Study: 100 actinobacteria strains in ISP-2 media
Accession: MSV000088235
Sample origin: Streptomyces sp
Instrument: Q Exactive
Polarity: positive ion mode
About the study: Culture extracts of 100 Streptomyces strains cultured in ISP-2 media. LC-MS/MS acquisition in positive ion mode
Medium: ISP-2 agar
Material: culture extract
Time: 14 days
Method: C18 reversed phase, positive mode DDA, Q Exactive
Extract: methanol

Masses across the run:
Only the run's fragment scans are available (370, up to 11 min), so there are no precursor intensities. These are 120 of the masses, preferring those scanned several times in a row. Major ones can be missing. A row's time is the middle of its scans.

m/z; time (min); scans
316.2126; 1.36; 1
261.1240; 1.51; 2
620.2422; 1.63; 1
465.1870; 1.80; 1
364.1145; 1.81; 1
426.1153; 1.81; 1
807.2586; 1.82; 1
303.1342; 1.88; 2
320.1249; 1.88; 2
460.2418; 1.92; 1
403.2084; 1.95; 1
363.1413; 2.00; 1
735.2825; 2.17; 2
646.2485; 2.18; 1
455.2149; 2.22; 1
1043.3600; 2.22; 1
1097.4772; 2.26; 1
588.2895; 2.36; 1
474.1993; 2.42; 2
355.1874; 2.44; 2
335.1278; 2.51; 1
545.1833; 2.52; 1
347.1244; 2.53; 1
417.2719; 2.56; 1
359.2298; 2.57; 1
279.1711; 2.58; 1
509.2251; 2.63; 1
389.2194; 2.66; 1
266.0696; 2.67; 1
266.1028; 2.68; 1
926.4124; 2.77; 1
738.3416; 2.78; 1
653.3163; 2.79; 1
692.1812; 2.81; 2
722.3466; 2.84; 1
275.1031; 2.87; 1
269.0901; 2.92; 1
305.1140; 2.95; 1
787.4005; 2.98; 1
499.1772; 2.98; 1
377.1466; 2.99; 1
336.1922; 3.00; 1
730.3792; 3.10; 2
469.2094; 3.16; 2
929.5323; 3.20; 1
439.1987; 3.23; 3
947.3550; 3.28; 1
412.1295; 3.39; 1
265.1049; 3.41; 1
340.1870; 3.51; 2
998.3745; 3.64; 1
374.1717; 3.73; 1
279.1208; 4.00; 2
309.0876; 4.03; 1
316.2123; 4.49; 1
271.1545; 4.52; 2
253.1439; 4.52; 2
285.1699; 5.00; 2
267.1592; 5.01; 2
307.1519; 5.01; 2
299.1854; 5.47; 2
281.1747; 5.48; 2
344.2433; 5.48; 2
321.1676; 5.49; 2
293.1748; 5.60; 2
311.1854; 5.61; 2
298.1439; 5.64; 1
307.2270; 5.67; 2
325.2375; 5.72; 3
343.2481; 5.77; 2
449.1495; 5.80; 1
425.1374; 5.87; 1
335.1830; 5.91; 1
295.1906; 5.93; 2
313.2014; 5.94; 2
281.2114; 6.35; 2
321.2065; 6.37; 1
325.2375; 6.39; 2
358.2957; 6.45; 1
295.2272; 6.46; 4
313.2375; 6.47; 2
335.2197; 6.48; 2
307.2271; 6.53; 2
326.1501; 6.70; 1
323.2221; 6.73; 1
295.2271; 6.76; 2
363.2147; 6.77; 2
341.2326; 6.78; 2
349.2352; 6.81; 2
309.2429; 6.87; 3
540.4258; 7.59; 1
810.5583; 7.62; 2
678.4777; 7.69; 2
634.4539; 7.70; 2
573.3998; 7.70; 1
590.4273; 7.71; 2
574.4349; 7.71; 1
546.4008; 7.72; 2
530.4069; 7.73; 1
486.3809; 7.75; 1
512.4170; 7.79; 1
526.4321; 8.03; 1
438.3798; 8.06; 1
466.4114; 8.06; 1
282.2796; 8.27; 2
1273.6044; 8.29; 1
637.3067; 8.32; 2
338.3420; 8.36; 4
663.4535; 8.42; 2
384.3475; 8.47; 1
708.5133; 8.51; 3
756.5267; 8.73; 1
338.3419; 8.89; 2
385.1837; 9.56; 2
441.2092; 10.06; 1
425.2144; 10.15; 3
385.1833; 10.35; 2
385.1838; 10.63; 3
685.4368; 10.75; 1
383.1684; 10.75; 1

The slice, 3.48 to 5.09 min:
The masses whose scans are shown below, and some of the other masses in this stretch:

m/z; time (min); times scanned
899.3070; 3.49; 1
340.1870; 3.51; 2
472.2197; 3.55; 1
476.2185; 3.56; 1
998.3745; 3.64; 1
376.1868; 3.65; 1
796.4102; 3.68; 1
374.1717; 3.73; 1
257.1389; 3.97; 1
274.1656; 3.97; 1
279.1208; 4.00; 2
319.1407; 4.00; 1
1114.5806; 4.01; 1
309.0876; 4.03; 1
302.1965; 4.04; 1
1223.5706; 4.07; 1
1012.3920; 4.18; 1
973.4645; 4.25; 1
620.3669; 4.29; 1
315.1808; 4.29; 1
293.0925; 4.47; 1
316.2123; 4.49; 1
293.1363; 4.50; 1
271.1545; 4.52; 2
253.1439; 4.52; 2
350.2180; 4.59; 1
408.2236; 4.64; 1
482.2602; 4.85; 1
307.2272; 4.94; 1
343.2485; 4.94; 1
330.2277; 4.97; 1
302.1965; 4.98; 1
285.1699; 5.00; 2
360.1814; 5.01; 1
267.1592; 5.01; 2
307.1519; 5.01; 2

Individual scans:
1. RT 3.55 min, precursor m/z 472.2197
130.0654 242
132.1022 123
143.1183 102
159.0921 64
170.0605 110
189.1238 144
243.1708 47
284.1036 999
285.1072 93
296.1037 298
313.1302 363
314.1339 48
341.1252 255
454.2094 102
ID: C23H30N5O6+; most likely C23H29N5O6 as [M+H]+. No structure assigned. Estimated probability 0.99.
Assigned peaks:
  130.0654 = C9H8N+
  132.1022 = C6H14NO2+
  143.1183 = C7H15N2O+
  159.0921 = C10H11N2+
  170.0605 = C11H8NO+
  189.1238 = C8H17N2O3+
  243.1708 = C12H23N2O3+
  284.1036 = C15H14N3O3+
  296.1037 = C16H14N3O3+
  313.1302 = C16H17N4O3+
  341.1252 = C17H17N4O4+
  454.2094 = C23H28N5O5+ loss of H2O

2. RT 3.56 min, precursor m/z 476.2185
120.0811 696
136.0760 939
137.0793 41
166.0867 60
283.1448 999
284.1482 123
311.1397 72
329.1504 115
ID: C27H30N3O5+; most likely C27H29N3O5 as [M+H]+. No structure assigned. Estimated probability 0.99. Likely class: Polypeptides.
Assigned peaks:
  120.0811 = C8H10N+
  136.0760 = C8H10NO+
  166.0867 = C9H12NO2+
  283.1448 = C17H19N2O2+
  311.1397 = C18H19N2O3+
  329.1504 = C18H21N2O4+
Ranked candidates for C27H29N3O5 [M+H]+:
  Phe-Tyr-Phe, NC(Cc1ccccc1)C(=O)NC(Cc1ccc(O)cc1)C(=O)NC(Cc1ccccc1)C(=O)O: 0.49
  Tyr-Phe-Phe, NC(Cc1ccc(O)cc1)C(=O)NC(Cc1ccccc1)C(=O)NC(Cc1ccccc1)C(=O)O: 0.13
  Phe-Phe-Tyr, NC(Cc1ccccc1)C(=O)NC(Cc1ccccc1)C(=O)NC(Cc1ccc(O)cc1)C(=O)O: 0.11
  none of these: 0.27

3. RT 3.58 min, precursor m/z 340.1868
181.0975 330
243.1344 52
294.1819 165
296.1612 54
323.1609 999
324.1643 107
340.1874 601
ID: C16H26N3O5+; most likely C16H25N3O5 as [M+H]+. No structure assigned. Estimated probability 0.72.
Assigned peaks:
  181.0975 = C9H13N2O2+
  243.1344 = C11H19N2O4+ loss of C5H7NO
  294.1819 = C15H24N3O3+ loss of CH2O2
  296.1612 = C14H22N3O4+ loss of C2H4O
  323.1609 = C16H23N2O5+ loss of NH3
  340.1874 = precursor

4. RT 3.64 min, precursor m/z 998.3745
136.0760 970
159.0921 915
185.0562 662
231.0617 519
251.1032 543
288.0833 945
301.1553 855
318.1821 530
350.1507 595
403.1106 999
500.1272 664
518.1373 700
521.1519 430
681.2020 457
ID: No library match. No confident formula. Small ions: 159.0921 C10H11N2+, 136.0760 C8H10NO+. Often a marker: 159.0921 (tryptophan immonium), 136.0760 (tyrosine immonium); isomers are possible.

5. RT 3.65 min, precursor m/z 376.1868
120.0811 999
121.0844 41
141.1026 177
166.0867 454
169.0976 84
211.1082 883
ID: C19H26N3O5+; most likely C19H25N3O5 as [M+H]+. No structure assigned. Estimated probability 0.97. Likely class: Carboxylic acids and derivatives.
Assigned peaks:
  120.0811 = C8H10N+
  141.1026 = C7H13N2O+
  166.0867 = C9H12NO2+
  169.0976 = C8H13N2O2+
  211.1082 = C10H15N2O3+
Ranked candidates for C19H25N3O5 [M+H]+:
  CC(C)CC1NC(=O)C(CC(=O)NC(Cc2ccccc2)C(=O)O)NC1=O (in silico): 0.22
  none of these: 0.78

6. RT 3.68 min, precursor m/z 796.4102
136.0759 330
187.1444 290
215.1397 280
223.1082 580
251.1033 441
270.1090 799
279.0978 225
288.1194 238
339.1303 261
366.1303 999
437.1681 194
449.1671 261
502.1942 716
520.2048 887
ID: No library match. No confident formula. Small ions: 136.0759 C8H10NO+. Often a marker: 136.0759 (tyrosine immonium); isomers are possible.

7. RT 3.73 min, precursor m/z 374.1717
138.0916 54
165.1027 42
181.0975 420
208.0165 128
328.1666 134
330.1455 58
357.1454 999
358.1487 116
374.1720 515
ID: Ion formula C19H24N3O5+; adduct and structure open. Estimated probability 0.98.
Assigned peaks:
  138.0916 = C8H12NO+
  165.1027 = C9H13N2O+
  181.0975 = C9H13N2O2+
  328.1666 = C18H22N3O3+ loss of CH2O2
  330.1455 = C17H20N3O4+ loss of C2H4O
  357.1454 = C19H21N2O5+ loss of NH3
  374.1720 = precursor

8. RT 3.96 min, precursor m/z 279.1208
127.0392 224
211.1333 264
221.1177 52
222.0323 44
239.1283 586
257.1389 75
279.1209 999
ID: Ion formula probably C13H20NaO5+. This ion alone may not settle the call. Estimated probability 0.79.
Assigned peaks:
  127.0392 = C6H7O3+
  211.1333 = C12H19O3+ loss of CHNaO2
  221.1177 = C13H17O3+
  239.1283 = C13H19O4+ loss of HNaO
  279.1209 = precursor

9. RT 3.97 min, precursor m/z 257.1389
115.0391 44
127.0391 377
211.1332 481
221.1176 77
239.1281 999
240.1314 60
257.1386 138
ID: Ion formula probably C13H21O5+. Estimated probability 0.84.
Assigned peaks:
  115.0391 = C5H7O3+
  127.0391 = C6H7O3+
  211.1332 = C12H19O3+ loss of CH2O2
  221.1176 = C13H17O3+ loss of 2 H2O
  239.1281 = C13H19O4+ loss of H2O
  257.1386 = precursor

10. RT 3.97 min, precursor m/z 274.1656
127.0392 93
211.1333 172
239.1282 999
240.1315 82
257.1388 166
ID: Ion formula probably C13H24NO5+. Estimated probability 0.81.
Assigned peaks:
  127.0392 = C6H7O3+
  211.1333 = C12H19O3+ loss of CH5NO2
  239.1282 = C13H19O4+ loss of H2O + NH3
  257.1388 = C13H21O5+ loss of NH3

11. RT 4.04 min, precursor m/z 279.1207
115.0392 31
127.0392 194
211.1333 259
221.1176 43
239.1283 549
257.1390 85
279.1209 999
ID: Ion formula probably C13H20NaO5+. This ion alone may not settle the call. Estimated probability 0.78.
Assigned peaks:
  115.0392 = C5H7O3+
  127.0392 = C6H7O3+
  211.1333 = C12H19O3+ loss of CHNaO2
  221.1176 = C13H17O3+
  239.1283 = C13H19O4+ loss of HNaO
  279.1209 = precursor

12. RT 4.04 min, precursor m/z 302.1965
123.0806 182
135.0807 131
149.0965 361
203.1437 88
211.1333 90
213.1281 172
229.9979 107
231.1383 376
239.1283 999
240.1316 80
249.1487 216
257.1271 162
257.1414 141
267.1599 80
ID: C15H28NO5+; most likely C15H24O5 as [M+NH4]+. No structure assigned. Estimated probability 0.93.
Assigned peaks:
  123.0806 = C8H11O+
  135.0807 = C9H11O+
  149.0965 = C10H13O+
  203.1437 = C14H19O+
  211.1333 = C12H19O3+ loss of C3H9NO2
  213.1281 = C15H17O+
  231.1383 = C15H19O2+
  239.1283 = C13H19O4+
  249.1487 = C15H21O3+ loss of 2 H2O + NH3
  267.1599 = C15H23O4+ loss of H2O + NH3

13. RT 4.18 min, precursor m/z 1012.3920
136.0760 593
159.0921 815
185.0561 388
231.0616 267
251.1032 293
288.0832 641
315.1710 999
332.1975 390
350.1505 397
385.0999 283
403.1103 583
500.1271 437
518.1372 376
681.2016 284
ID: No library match. No confident formula. Small ions: 159.0921 C10H11N2+, 136.0760 C8H10NO+. Often a marker: 159.0921 (tryptophan immonium), 136.0760 (tyrosine immonium); isomers are possible.

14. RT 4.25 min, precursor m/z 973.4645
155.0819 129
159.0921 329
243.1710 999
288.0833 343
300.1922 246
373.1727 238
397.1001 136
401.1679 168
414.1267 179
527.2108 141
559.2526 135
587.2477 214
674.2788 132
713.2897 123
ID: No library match. No confident formula. Small ions: 159.0921 C10H11N2+. Often a marker: 159.0921 (tryptophan immonium); isomers are possible.

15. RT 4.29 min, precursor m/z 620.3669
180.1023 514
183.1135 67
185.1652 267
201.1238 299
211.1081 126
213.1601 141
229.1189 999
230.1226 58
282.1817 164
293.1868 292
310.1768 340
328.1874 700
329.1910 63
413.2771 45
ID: Ion formula probably C31H50N5O8+. Estimated probability 0.60.
Assigned peaks:
  180.1023 = C10H14NO2+
  183.1135 = C9H15N2O2+
  185.1652 = C10H21N2O+
  201.1238 = C9H17N2O3+
  211.1081 = C10H15N2O3+
  213.1601 = C11H21N2O2+
  229.1189 = C10H17N2O4+
  282.1817 = C14H24N3O3+
  293.1868 = C16H25N2O3+
  310.1768 = C15H24N3O4+
  328.1874 = C15H26N3O5+
  413.2771 = C20H37N4O5+

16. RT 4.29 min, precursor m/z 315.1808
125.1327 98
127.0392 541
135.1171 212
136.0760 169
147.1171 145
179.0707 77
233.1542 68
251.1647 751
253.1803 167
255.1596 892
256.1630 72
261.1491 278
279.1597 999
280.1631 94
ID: C16H27O6+; most likely C16H26O6 as [M+H]+. No structure assigned. Estimated probability 0.76.
Assigned peaks:
  125.1327 = C9H17+
  127.0392 = C6H7O3+
  135.1171 = C10H15+
  147.1171 = C11H15+
  233.1542 = C15H21O2+
  251.1647 = C15H23O3+ loss of CH2O2 + H2O
  253.1803 = C15H25O3+ loss of CH2O3
  255.1596 = C14H23O4+ loss of C2H4O2
  261.1491 = C16H21O3+ loss of 3 H2O
  279.1597 = C16H23O4+ loss of 2 H2O

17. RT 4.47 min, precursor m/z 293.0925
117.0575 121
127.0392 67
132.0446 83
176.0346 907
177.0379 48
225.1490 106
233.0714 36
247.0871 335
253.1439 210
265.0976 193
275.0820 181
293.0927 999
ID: C17H13N2O3+; most likely C17H12N2O3 as [M+H]+. No structure assigned. Estimated probability 0.95.
Assigned peaks:
  117.0575 = C8H7N+•
  127.0392 = C6H7O3+
  132.0446 = C8H6NO+
  176.0346 = C9H6NO3+
  233.0714 = C15H9N2O+ loss of C2H4O2
  247.0871 = C16H11N2O+ loss of CH2O2
  265.0976 = C16H13N2O2+ loss of CO
  275.0820 = C17H11N2O2+ loss of H2O
  293.0927 = precursor

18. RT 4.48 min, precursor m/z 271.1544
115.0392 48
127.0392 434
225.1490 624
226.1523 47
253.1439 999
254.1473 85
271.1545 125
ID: C14H23O5+; most likely C14H22O5 as [M+H]+. No structure assigned. Estimated probability 0.98.
Assigned peaks:
  115.0392 = C5H7O3+
  127.0392 = C6H7O3+
  225.1490 = C13H21O3+ loss of CH2O2
  253.1439 = C14H21O4+ loss of H2O
  271.1545 = precursor

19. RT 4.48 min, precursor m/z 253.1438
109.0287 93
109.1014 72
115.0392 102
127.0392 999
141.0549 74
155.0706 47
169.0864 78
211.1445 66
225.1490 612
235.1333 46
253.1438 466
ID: Comes out with scan 18, and together they fit one molecule, C14H22O5, as [M+H]+ there and [M+H-H2O]+ here. That would make the ion C14H21O4+.
Assigned peaks:
  109.0287 = C6H5O2+
  109.1014 = C8H13+
  115.0392 = C5H7O3+
  127.0392 = C6H7O3+
  141.0549 = C7H9O3+
  155.0706 = C8H11O3+ loss of C6H10O
  169.0864 = C9H13O3+ loss of C5H8O
  225.1490 = C13H21O3+ loss of CO
  235.1333 = C14H19O3+ loss of H2O
  253.1438 = precursor

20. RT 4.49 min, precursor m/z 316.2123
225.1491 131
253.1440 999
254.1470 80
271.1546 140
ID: C16H30NO5+; most likely C16H26O5 as [M+NH4]+. No structure assigned. Estimated probability 0.91.
Assigned peaks:
  225.1491 = C13H21O3+ loss of C3H9NO2
  253.1440 = C14H21O4+
  271.1546 = C14H23O5+ loss of C2H7N

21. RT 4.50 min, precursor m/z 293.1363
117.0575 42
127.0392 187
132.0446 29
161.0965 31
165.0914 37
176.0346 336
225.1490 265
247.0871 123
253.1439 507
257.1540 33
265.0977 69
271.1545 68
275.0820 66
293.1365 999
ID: Elutes with scan 18, and the two masses fit one molecule, C14H22O5, as [M+H]+ there and [M+Na]+ here. The ion is then C14H22NaO5+.
Assigned peaks:
  127.0392 = C6H7O3+
  161.0965 = C11H13O+
  165.0914 = C10H13O2+
  225.1490 = C13H21O3+ loss of CHNaO2
  253.1439 = C14H21O4+ loss of HNaO
  293.1365 = precursor

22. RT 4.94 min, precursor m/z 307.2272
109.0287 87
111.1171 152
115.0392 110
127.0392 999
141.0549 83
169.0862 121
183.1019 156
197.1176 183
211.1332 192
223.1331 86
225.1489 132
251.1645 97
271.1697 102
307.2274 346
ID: Ion formula C19H31O3+; adduct and structure open. Estimated probability 0.99.
Assigned peaks:
  109.0287 = C6H5O2+
  111.1171 = C8H15+
  115.0392 = C5H7O3+
  127.0392 = C6H7O3+
  141.0549 = C7H9O3+
  169.0862 = C9H13O3+
  183.1019 = C10H15O3+
  197.1176 = C11H17O3+
  211.1332 = C12H19O3+ loss of C7H12
  223.1331 = C13H19O3+ loss of C6H12
  225.1489 = C13H21O3+ loss of C6H10
  251.1645 = C15H23O3+ loss of C4H8
  307.2274 = precursor

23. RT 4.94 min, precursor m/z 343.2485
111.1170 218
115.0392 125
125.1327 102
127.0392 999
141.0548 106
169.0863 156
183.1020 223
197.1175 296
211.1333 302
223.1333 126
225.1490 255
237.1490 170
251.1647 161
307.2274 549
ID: Ion formula probably C19H35O5+. Estimated probability 0.60.
Assigned peaks:
  111.1170 = C8H15+
  115.0392 = C5H7O3+
  125.1327 = C9H17+
  127.0392 = C6H7O3+
  141.0548 = C7H9O3+
  169.0863 = C9H13O3+
  183.1020 = C10H15O3+
  197.1175 = C11H17O3+
  211.1333 = C12H19O3+
  225.1490 = C13H21O3+
  307.2274 = C19H31O3+ loss of 2 H2O

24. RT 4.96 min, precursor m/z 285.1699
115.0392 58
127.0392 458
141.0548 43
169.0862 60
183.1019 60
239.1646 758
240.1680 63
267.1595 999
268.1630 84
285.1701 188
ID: Ion formula C15H25O5+; adduct and structure open. Estimated probability 1.00.
Assigned peaks:
  115.0392 = C5H7O3+
  127.0392 = C6H7O3+
  141.0548 = C7H9O3+
  169.0862 = C9H13O3+
  183.1019 = C10H15O3+
  239.1646 = C14H23O3+ loss of CH2O2
  267.1595 = C15H23O4+ loss of H2O
  285.1701 = precursor

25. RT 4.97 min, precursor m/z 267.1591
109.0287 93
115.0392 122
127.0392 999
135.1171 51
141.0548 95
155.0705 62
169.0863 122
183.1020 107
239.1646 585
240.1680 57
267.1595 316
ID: Ion formula C15H23O4+; adduct and structure open. Estimated probability 1.00.
Assigned peaks:
  109.0287 = C6H5O2+
  115.0392 = C5H7O3+
  127.0392 = C6H7O3+
  135.1171 = C10H15+
  141.0548 = C7H9O3+
  155.0705 = C8H11O3+
  169.0863 = C9H13O3+ loss of C6H10O
  183.1020 = C10H15O3+ loss of C5H8O
  239.1646 = C14H23O3+ loss of CO
  267.1595 = precursor

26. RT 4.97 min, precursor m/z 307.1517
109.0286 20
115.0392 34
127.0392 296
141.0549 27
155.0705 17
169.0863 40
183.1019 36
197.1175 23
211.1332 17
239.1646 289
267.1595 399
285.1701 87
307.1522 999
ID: Ion formula probably C15H24NaO5+. Estimated probability 0.86.
Assigned peaks:
  109.0286 = C6H5O2+
  115.0392 = C5H7O3+
  127.0392 = C6H7O3+
  141.0549 = C7H9O3+
  155.0705 = C8H11O3+
  169.0863 = C9H13O3+
  183.1019 = C10H15O3+
  197.1175 = C11H17O3+
  211.1332 = C12H19O3+ loss of C3H5NaO2
  239.1646 = C14H23O3+ loss of CHNaO2
  267.1595 = C15H23O4+ loss of HNaO
  307.1522 = precursor

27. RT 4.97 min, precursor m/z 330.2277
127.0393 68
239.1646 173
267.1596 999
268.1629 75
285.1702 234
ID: C17H32NO5+; most likely C17H28O5 as [M+NH4]+. No structure assigned. Estimated probability 0.98.
Assigned peaks:
  127.0393 = C6H7O3+
  239.1646 = C14H23O3+ loss of C3H9NO2
  267.1596 = C15H23O4+
  285.1702 = C15H25O5+ loss of C2H7N
Ranked candidates for C17H28O5 [M+NH4]+:
  Sinulolide I, CCOC(=O)CCCCCCCCC1(O)OC(=O)C(C)=C1C: 0.31
  none of these: 0.69

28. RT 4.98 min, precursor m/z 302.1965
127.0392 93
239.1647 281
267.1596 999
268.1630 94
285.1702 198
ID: Ion formula C15H28NO5+; adduct and structure open. Estimated probability 0.99.
Assigned peaks:
  127.0392 = C6H7O3+
  239.1647 = C14H23O3+ loss of CH5NO2
  267.1596 = C15H23O4+ loss of H2O + NH3
  285.1702 = C15H25O5+ loss of NH3

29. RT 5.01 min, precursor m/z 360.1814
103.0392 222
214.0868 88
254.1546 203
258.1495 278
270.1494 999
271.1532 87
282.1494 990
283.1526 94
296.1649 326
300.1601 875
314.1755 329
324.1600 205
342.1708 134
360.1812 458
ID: C20H26NO5+; most likely C20H25NO5 as [M+H]+. No structure assigned. Estimated probability 0.94.
Assigned peaks:
  103.0392 = C4H7O3+
  214.0868 = C13H12NO2+
  254.1546 = C17H20NO+
  258.1495 = C16H20NO2+
  270.1494 = C17H20NO2+ loss of C3H6O3
  282.1494 = C18H20NO2+ loss of C2H6O3
  296.1649 = C19H22NO2+ loss of CH2O2 + H2O
  300.1601 = C18H22NO3+ loss of C2H4O2
  314.1755 = C19H24NO3+ loss of CH2O2
  324.1600 = C20H22NO3+ loss of 2 H2O
  342.1708 = C20H24NO4+ loss of H2O
  360.1812 = precursor

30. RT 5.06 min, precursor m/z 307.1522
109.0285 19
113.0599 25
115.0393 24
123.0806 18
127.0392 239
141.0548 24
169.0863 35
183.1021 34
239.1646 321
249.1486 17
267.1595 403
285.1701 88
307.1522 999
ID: Ion formula probably C15H24NaO5+. Estimated probability 0.86.
Assigned peaks:
  109.0285 = C6H5O2+
  113.0599 = C6H9O2+
  115.0393 = C5H7O3+
  123.0806 = C8H11O+
  127.0392 = C6H7O3+
  141.0548 = C7H9O3+
  169.0863 = C9H13O3+
  183.1021 = C10H15O3+
  239.1646 = C14H23O3+ loss of CHNaO2
  249.1486 = C15H21O3+
  267.1595 = C15H23O4+ loss of HNaO
  307.1522 = precursor

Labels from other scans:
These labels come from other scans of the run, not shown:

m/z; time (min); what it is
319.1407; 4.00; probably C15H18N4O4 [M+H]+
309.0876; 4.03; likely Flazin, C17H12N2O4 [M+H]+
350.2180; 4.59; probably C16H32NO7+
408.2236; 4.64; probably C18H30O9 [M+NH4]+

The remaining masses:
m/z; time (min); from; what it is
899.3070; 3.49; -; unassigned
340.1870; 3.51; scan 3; probably C16H25N3O5 [M+H]+
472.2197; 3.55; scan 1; probably C23H29N5O6 [M+H]+
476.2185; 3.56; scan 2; probably C27H29N3O5 [M+H]+
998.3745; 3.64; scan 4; unassigned
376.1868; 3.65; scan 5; probably C19H25N3O5 [M+H]+
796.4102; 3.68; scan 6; unassigned
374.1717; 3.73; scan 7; C19H24N3O5+
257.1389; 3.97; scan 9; tentatively C13H21O5+
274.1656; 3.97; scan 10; tentatively C13H24NO5+
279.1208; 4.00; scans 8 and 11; tentatively C13H20NaO5+
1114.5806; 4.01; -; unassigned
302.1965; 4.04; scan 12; probably C15H24O5 [M+NH4]+
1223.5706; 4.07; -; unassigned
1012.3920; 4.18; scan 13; unassigned
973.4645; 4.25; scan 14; unassigned
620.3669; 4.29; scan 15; tentatively C31H50N5O8+
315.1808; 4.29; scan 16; probably C16H26O6 [M+H]+
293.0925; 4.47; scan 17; probably C17H12N2O3 [M+H]+
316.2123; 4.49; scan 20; probably C16H26O5 [M+NH4]+
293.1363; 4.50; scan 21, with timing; probably [M+Na]+ of the molecule that gives 271.1545 (C14H22O5)
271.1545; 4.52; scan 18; probably C14H22O5 [M+H]+
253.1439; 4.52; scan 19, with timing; probably [M+H-H2O]+ of the molecule that gives 271.1545 (C14H22O5)
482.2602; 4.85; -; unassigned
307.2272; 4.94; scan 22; C19H31O3+
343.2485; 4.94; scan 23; tentatively C19H35O5+
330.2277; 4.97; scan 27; probably C17H28O5 [M+NH4]+
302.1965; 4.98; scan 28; C15H28NO5+
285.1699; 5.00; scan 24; C15H25O5+
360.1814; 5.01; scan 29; probably C20H25NO5 [M+H]+
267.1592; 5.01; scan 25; C15H23O4+
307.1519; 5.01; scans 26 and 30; tentatively C15H24NaO5+

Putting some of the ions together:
- At 4.52 min, 3 masses probably come from one molecule, C14H22O5: 271.1545 [M+H]+, 293.1363 [M+Na]+ and 253.1439 [M+H-H2O]+.